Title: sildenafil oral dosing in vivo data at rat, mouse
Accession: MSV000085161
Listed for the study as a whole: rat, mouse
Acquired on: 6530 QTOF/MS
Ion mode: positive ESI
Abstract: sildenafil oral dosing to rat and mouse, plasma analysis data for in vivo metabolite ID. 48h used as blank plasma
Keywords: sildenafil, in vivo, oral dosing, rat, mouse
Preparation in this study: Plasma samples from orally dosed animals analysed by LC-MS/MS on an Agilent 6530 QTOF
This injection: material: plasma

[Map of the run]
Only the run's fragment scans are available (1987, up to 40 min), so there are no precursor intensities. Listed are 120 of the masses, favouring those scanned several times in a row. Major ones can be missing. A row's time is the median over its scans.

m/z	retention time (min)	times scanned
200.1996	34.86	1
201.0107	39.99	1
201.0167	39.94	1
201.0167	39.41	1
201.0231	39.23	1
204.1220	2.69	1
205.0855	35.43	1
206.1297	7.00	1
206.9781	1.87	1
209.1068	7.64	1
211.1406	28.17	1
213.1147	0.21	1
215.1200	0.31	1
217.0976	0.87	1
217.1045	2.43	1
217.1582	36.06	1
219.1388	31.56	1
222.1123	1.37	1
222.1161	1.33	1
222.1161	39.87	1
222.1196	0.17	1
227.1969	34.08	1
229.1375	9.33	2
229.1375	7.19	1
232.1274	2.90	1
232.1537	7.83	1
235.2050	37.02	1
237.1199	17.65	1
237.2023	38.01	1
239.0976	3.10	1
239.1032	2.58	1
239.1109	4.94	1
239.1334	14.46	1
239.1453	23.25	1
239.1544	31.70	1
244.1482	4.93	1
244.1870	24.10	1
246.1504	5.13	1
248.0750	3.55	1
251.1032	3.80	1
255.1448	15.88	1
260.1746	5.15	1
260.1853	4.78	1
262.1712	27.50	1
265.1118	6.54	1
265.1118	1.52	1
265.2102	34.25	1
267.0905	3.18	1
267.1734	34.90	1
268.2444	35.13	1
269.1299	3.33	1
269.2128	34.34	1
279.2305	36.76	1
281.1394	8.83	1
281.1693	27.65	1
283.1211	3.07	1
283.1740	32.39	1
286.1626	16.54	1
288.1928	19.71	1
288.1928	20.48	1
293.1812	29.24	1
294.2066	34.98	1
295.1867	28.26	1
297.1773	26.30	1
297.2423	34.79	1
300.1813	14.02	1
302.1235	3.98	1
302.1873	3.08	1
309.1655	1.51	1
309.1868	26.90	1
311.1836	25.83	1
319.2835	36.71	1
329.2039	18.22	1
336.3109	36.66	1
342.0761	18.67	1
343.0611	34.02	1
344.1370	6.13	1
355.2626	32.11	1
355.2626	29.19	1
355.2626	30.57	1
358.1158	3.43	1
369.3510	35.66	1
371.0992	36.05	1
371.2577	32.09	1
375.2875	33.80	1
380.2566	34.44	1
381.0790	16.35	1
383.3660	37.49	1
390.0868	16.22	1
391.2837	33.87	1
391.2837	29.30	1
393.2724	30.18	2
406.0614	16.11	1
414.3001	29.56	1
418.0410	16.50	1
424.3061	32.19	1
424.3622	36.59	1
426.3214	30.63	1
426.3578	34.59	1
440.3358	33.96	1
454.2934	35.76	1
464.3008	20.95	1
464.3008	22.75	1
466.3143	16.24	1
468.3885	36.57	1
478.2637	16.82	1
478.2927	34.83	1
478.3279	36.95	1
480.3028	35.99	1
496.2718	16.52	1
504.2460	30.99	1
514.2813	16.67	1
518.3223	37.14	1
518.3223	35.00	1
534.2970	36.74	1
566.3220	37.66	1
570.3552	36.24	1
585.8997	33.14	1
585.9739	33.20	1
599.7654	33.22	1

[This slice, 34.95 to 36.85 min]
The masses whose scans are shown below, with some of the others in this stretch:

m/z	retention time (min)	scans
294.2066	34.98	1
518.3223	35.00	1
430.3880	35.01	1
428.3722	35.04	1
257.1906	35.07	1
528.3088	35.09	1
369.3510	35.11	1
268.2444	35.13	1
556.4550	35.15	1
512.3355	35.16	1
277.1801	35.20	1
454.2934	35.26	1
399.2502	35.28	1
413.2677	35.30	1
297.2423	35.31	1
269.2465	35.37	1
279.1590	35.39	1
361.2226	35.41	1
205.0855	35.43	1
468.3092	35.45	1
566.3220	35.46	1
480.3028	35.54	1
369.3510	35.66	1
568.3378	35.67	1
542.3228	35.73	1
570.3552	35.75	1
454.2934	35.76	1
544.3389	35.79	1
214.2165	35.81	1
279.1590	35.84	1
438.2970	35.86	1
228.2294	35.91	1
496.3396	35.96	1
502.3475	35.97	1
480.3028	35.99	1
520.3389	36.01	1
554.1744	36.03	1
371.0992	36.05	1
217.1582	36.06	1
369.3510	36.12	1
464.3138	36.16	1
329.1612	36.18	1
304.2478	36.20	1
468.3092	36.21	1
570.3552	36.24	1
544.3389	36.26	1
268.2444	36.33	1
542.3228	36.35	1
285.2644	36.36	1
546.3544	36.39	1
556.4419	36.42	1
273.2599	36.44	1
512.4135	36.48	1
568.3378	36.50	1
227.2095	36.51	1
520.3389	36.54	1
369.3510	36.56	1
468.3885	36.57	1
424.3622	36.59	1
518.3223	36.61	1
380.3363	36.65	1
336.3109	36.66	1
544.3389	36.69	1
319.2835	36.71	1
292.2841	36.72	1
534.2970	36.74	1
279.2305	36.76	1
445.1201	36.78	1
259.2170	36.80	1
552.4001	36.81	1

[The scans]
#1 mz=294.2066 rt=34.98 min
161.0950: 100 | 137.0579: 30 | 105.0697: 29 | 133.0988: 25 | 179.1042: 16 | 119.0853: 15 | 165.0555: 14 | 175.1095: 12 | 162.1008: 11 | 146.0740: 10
The ion is C17H28NO3+. Confidence 0.96.
Peak assignments:
105.0697: C8H9+
119.0853: C9H11+
161.0950: C11H13O+

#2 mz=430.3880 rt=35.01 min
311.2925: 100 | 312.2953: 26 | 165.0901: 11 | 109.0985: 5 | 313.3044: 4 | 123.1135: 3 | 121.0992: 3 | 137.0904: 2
Formula candidates: C25H52NO4+ 0.66. Assuming C25H52NO4+: fragments: 311.2925 C20H39O2+, 165.0901 C10H13O2+. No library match.

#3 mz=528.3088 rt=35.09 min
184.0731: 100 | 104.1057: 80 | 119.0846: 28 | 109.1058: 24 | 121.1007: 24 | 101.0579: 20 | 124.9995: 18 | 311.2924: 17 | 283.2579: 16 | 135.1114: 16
Level 3: LPC 19:5 | C27H46NO7P | [M+H]+.
Peak assignments:
119.0846: C9H11+
121.1007: C9H13+
124.9995: C2H6O4P+
184.0731: C5H15NO4P+
311.2924: C20H39O2+

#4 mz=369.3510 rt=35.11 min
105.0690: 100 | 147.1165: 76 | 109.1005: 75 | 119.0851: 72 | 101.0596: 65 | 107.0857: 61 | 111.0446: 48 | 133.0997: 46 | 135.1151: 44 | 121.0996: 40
Fragments with one fitting formula: 147.1165 C11H15+, 119.0851 C9H11+, 111.0446 C6H7O2+, 109.1005 C8H13+, 107.0857 C8H11+, 105.0690 C8H9+, 101.0596 C5H9O2+. Formula candidates: C27H45+ 0.45. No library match.

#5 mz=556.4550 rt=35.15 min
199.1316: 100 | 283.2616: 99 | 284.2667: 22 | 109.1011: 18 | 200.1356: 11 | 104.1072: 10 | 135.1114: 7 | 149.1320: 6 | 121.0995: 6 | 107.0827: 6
Fragments with one fitting formula: 149.1320 C11H17+, 109.1011 C8H13+, 104.1072 C5H14NO+. No confident formula. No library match.

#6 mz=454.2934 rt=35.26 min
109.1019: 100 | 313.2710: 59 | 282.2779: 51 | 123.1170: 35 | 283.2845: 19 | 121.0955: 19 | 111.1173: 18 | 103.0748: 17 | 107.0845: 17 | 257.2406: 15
LPE 16:0, C21H44NO7P, [M+H]+; lysophosphatidylethanolamine by its class-specific fragments.
Peak assignments:
103.0748: C5H11O2+
107.0845: C8H11+
109.1019: C8H13+
111.1173: C8H15+
123.1170: C9H15+
282.2779: C18H36NO+

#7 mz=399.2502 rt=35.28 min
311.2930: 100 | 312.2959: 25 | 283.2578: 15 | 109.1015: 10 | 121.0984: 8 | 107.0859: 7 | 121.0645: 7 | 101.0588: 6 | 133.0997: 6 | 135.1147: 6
Fragments with one fitting formula: 109.1015 C8H13+, 107.0859 C8H11+. No confident formula. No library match.

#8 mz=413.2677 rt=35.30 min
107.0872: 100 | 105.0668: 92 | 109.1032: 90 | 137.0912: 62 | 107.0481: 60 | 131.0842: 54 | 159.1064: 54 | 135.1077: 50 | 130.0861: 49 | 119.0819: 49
Ion formula probably C26H37O4+. Some main peaks are unassigned, so the spectrum may be mixed.

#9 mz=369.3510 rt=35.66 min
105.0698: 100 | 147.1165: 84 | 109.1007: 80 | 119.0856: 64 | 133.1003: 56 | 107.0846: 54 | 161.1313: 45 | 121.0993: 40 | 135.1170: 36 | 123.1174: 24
The ion is C27H45+. Confidence 1.00.
Peak assignments:
105.0698: C8H9+
107.0846: C8H11+
109.1007: C8H13+
119.0856: C9H11+
123.1174: C9H15+
133.1003: C10H13+
135.1170: C10H15+
147.1165: C11H15+
161.1313: C12H17+

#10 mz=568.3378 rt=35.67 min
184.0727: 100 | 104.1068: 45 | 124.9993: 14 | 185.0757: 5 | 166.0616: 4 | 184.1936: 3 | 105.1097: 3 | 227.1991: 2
Fragments are those of a lysophosphatidylcholine. Mass fits LPC 22:6, C30H50NO7P, as [M+H]+. Double-bond position and branching are not determined.
Peak assignments:
104.1068: C5H14NO+
124.9993: C2H6O4P+
184.0727: C5H15NO4P+

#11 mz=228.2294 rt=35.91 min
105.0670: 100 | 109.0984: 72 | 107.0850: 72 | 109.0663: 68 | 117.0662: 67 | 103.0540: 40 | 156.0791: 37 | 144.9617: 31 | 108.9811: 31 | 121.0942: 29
No confident formula. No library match.

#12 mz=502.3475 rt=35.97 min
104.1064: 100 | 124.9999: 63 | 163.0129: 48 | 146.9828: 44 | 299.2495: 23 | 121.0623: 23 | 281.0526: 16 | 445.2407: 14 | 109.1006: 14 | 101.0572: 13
Fragments with one fitting formula: 109.1006 C8H13+, 104.1064 C5H14NO+. No confident formula. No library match.

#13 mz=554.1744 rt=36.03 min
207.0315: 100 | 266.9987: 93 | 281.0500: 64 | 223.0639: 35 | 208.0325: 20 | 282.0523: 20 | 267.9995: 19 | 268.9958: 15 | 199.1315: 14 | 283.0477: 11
Reads as siloxane background ion. Confidence 0.95.

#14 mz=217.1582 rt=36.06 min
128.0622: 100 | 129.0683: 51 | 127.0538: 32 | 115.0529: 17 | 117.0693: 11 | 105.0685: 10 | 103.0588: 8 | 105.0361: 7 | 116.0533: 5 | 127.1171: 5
Fragments with one fitting formula: 117.0693 C9H9+. No confident formula. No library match.

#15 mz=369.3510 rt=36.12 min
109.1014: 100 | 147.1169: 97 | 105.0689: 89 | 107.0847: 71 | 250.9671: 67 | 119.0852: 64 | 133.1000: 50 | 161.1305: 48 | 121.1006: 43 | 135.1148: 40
The ion is C27H45+. Confidence 1.00. Class: Steroids and steroid derivatives.
Peak assignments:
105.0689: C8H9+
107.0847: C8H11+
109.1014: C8H13+
119.0852: C9H11+
121.1006: C9H13+
133.1000: C10H13+
147.1169: C11H15+

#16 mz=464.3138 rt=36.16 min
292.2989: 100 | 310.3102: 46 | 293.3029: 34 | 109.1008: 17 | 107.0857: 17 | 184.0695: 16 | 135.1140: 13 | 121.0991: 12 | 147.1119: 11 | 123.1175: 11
Probably LPE O-18:2, C23H46NO6P, as [M+H]+. Confidence 0.75.
Peak assignments:
107.0857: C8H11+
109.1008: C8H13+
123.1175: C9H15+
292.2989: C20H38N+
310.3102: C20H40NO+

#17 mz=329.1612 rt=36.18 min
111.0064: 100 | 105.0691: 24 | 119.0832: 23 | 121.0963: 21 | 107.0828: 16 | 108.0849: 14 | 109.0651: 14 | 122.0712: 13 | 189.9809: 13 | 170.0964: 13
Fragments with one fitting formula: 170.0964 C12H12N+, 121.0963 C4H13N2O2+, 109.0651 C7H9O+, 105.0691 C8H9+. No confident formula. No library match.

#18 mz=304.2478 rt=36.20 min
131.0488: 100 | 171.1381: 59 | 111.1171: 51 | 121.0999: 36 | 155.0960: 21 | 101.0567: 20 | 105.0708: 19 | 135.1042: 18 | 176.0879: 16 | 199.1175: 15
Ion formula probably C16H34NO4+.

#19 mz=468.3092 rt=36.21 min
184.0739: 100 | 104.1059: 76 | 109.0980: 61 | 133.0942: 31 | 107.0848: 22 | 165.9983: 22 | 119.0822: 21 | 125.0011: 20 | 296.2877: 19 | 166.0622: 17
Ion formula probably C22H47NO7P+.

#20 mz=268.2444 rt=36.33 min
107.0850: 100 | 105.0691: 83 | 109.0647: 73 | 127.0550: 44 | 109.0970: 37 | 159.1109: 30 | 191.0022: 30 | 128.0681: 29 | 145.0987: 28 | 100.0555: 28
No confident formula. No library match.

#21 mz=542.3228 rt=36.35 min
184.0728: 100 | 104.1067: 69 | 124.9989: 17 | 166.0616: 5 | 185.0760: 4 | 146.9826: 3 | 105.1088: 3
Probably LPC 20:5, C28H48NO7P, as [M+H]+. Confidence 0.82.
Peak assignments:
104.1067: C5H14NO+
124.9989: C2H6O4P+
166.0616: C5H13NO3P+
184.0728: C5H15NO4P+

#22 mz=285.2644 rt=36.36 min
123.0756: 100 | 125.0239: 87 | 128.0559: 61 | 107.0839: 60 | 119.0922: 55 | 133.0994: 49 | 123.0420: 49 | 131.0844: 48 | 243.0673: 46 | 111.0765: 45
No confident formula. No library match.

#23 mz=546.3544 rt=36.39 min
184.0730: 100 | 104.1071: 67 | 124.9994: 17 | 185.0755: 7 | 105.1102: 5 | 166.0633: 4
Fragments are those of a lysophosphatidylcholine. Mass fits LPC 20:3, C28H52NO7P, as [M+H]+.
Peak assignments:
104.1071: C5H14NO+
124.9994: C2H6O4P+
166.0633: C5H13NO3P+
184.0730: C5H15NO4P+

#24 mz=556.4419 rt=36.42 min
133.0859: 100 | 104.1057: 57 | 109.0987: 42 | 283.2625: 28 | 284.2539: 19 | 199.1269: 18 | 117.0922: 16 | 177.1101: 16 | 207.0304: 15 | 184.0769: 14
C28H62NO9+; most likely C28H58O9 as [M+NH4]+. No structure assigned.

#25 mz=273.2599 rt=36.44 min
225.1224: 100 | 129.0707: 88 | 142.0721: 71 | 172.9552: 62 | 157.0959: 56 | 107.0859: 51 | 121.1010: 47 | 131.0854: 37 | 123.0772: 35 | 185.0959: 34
Fragments with one fitting formula: 107.0859 C8H11+. No confident formula. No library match.

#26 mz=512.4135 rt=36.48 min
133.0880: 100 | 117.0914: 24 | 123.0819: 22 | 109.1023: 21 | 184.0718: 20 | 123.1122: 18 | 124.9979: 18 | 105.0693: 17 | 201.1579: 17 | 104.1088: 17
Fragments with one fitting formula: 117.0914 C6H13O2+, 105.0693 C8H9+. No confident formula. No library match.

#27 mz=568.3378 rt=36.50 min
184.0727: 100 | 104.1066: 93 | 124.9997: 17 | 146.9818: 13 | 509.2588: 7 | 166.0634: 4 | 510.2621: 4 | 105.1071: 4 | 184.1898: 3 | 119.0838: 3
C30H51NO7P+; most likely C30H50NO7P as [M+H]+. No structure assigned. Confidence 0.83. Class: Glycerophospholipids.
Peak assignments:
104.1066: C5H14NO+
124.9997: C2H6O4P+
184.0727: C5H15NO4P+
510.2621: C26H41NO7P+ loss of C4H10

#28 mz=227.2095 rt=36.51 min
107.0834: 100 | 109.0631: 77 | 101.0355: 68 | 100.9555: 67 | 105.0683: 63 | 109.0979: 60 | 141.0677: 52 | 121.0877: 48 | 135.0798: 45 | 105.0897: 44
No confident formula. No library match.

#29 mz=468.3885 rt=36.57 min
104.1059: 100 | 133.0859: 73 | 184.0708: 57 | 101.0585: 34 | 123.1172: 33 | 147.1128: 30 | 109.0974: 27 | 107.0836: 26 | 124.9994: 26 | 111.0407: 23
Fragments with one fitting formula: 133.0859 C6H13O3+, 123.1172 C9H15+, 104.1059 C5H14NO+. No confident formula. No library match.

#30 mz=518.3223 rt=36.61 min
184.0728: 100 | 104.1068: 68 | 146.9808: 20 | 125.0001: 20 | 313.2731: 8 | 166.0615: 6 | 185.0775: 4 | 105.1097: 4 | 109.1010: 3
C26H49NO7P+; most likely C26H48NO7P as [M+H]+. No structure assigned. Confidence 0.77. Class: Glycerophospholipids. This scan alone may not settle the call.
Peak assignments:
104.1068: C5H14NO+
125.0001: C2H6O4P+
166.0615: C5H13NO3P+
184.0728: C5H15NO4P+
313.2731: C19H37O3+

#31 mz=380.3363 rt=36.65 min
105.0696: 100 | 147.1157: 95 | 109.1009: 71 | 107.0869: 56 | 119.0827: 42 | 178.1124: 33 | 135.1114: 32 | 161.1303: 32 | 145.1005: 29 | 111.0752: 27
Fragments with one fitting formula: 147.1157 C11H15+, 145.1005 C11H13+, 109.1009 C8H13+, 105.0696 C8H9+. No confident formula. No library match.

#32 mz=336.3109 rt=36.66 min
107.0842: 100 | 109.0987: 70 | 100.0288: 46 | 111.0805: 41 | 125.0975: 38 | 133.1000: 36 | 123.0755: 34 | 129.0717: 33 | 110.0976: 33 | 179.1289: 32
Fragments with one fitting formula: 133.1000 C10H13+, 111.0805 C7H11O+. No confident formula. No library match.

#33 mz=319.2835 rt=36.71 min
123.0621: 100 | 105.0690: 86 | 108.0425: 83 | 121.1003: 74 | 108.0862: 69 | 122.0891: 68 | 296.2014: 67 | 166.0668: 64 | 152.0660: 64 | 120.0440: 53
Fragments with one fitting formula: 105.0690 C8H9+. No confident formula. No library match.

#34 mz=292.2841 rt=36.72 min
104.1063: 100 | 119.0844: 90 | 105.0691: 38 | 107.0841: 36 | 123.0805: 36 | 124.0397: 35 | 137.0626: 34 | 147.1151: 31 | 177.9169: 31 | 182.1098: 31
Fragments with one fitting formula: 104.1063 C5H14NO+. No confident formula. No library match.

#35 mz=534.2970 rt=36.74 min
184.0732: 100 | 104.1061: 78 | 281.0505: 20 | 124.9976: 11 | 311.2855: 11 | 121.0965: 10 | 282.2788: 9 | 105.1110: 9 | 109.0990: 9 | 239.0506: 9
Fragments with one fitting formula: 121.0965 C4H13N2O2+, 104.1061 C5H14NO+. No confident formula. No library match.

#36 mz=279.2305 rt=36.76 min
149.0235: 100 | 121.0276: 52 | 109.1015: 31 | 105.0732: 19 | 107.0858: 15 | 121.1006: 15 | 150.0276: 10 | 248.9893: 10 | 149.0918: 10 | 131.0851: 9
Ion formula probably C18H31O2+. This scan alone may not settle the call. Some main peaks are unassigned, so the spectrum may be mixed.

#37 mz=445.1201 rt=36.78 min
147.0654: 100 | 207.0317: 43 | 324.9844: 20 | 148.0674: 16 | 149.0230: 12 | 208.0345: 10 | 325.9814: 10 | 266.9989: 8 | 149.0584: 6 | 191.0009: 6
Reads as siloxane background ion. Confidence 0.95.

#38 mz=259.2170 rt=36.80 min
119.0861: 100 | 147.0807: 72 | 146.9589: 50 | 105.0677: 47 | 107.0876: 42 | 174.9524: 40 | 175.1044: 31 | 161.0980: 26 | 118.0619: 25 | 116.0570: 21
Fragments with one fitting formula: 119.0861 C9H11+. No confident formula. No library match.

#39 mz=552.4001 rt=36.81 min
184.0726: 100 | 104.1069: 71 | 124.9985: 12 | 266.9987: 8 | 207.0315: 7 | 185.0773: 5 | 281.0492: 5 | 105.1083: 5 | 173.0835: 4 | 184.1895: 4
lysophosphatidylcholine; LPC 20:0; C28H58NO7P; [M+H]+.
Peak assignments:
104.1069: C5H14NO+
184.0726: C5H15NO4P+

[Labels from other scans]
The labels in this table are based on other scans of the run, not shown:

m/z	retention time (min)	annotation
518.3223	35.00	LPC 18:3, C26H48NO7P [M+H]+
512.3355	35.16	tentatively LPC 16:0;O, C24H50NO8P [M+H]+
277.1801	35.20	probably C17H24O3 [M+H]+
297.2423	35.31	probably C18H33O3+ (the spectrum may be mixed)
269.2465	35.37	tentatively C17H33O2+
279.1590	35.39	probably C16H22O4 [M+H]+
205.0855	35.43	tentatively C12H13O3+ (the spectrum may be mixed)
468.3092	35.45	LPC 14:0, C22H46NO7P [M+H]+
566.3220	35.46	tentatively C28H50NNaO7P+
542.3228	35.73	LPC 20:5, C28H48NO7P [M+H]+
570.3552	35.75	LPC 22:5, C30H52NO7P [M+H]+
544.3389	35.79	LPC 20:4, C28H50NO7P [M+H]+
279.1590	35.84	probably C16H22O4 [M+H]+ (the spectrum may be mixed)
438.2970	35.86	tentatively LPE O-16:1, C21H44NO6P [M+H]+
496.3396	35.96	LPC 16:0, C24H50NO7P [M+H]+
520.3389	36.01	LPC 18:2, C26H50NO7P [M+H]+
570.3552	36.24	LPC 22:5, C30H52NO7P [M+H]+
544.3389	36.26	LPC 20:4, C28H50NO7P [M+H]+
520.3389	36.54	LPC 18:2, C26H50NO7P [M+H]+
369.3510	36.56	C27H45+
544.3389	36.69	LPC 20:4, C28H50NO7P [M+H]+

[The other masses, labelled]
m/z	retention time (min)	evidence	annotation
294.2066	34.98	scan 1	C17H28NO3+
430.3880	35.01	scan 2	not assigned
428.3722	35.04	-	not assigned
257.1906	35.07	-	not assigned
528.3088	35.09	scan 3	LPC 19:5, C27H46NO7P [M+H]+
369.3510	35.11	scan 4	not assigned
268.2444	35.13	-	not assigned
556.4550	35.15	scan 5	not assigned
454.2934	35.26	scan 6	LPE 16:0, C21H44NO7P [M+H]+
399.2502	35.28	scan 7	not assigned
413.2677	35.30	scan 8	tentatively C26H37O4+ (the spectrum may be mixed)
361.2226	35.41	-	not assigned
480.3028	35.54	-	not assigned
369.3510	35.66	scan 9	C27H45+
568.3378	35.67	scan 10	LPC 22:6, C30H50NO7P [M+H]+
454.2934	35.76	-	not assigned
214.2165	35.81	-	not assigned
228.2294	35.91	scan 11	not assigned
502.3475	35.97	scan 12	not assigned
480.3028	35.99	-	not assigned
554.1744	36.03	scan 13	probably a siloxane background ion
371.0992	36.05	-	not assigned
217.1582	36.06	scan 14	not assigned
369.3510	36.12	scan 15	C27H45+
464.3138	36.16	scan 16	likely LPE O-18:2, C23H46NO6P [M+H]+
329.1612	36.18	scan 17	not assigned
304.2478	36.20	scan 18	tentatively C16H34NO4+
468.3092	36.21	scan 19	tentatively C22H47NO7P+
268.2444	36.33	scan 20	not assigned
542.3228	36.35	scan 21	likely LPC 20:5, C28H48NO7P [M+H]+
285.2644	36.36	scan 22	not assigned
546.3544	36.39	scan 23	LPC 20:3, C28H52NO7P [M+H]+
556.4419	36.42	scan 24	probably C28H58O9 [M+NH4]+
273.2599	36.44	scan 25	not assigned
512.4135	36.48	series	probably a PEG-type polymer or detergent, one of a series with steps of C2H4O
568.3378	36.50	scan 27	probably C30H50NO7P [M+H]+
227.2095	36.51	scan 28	not assigned
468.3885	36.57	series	probably a PEG-type polymer or detergent, one of a series with steps of C2H4O
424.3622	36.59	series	probably a PEG-type polymer or detergent, one of a series with steps of C2H4O
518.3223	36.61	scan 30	probably C26H48NO7P [M+H]+
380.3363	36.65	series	probably a PEG-type polymer or detergent, one of a series with steps of C2H4O
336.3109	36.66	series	probably a PEG-type polymer or detergent, one of a series with steps of C2H4O
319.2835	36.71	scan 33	not assigned
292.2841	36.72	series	probably a PEG-type polymer or detergent, one of a series with steps of C2H4O
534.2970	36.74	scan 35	not assigned
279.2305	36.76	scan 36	tentatively C18H31O2+ (the spectrum may be mixed)
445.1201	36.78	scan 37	probably a siloxane background ion
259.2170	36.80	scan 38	not assigned
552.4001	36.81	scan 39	LPC 20:0, C28H58NO7P [M+H]+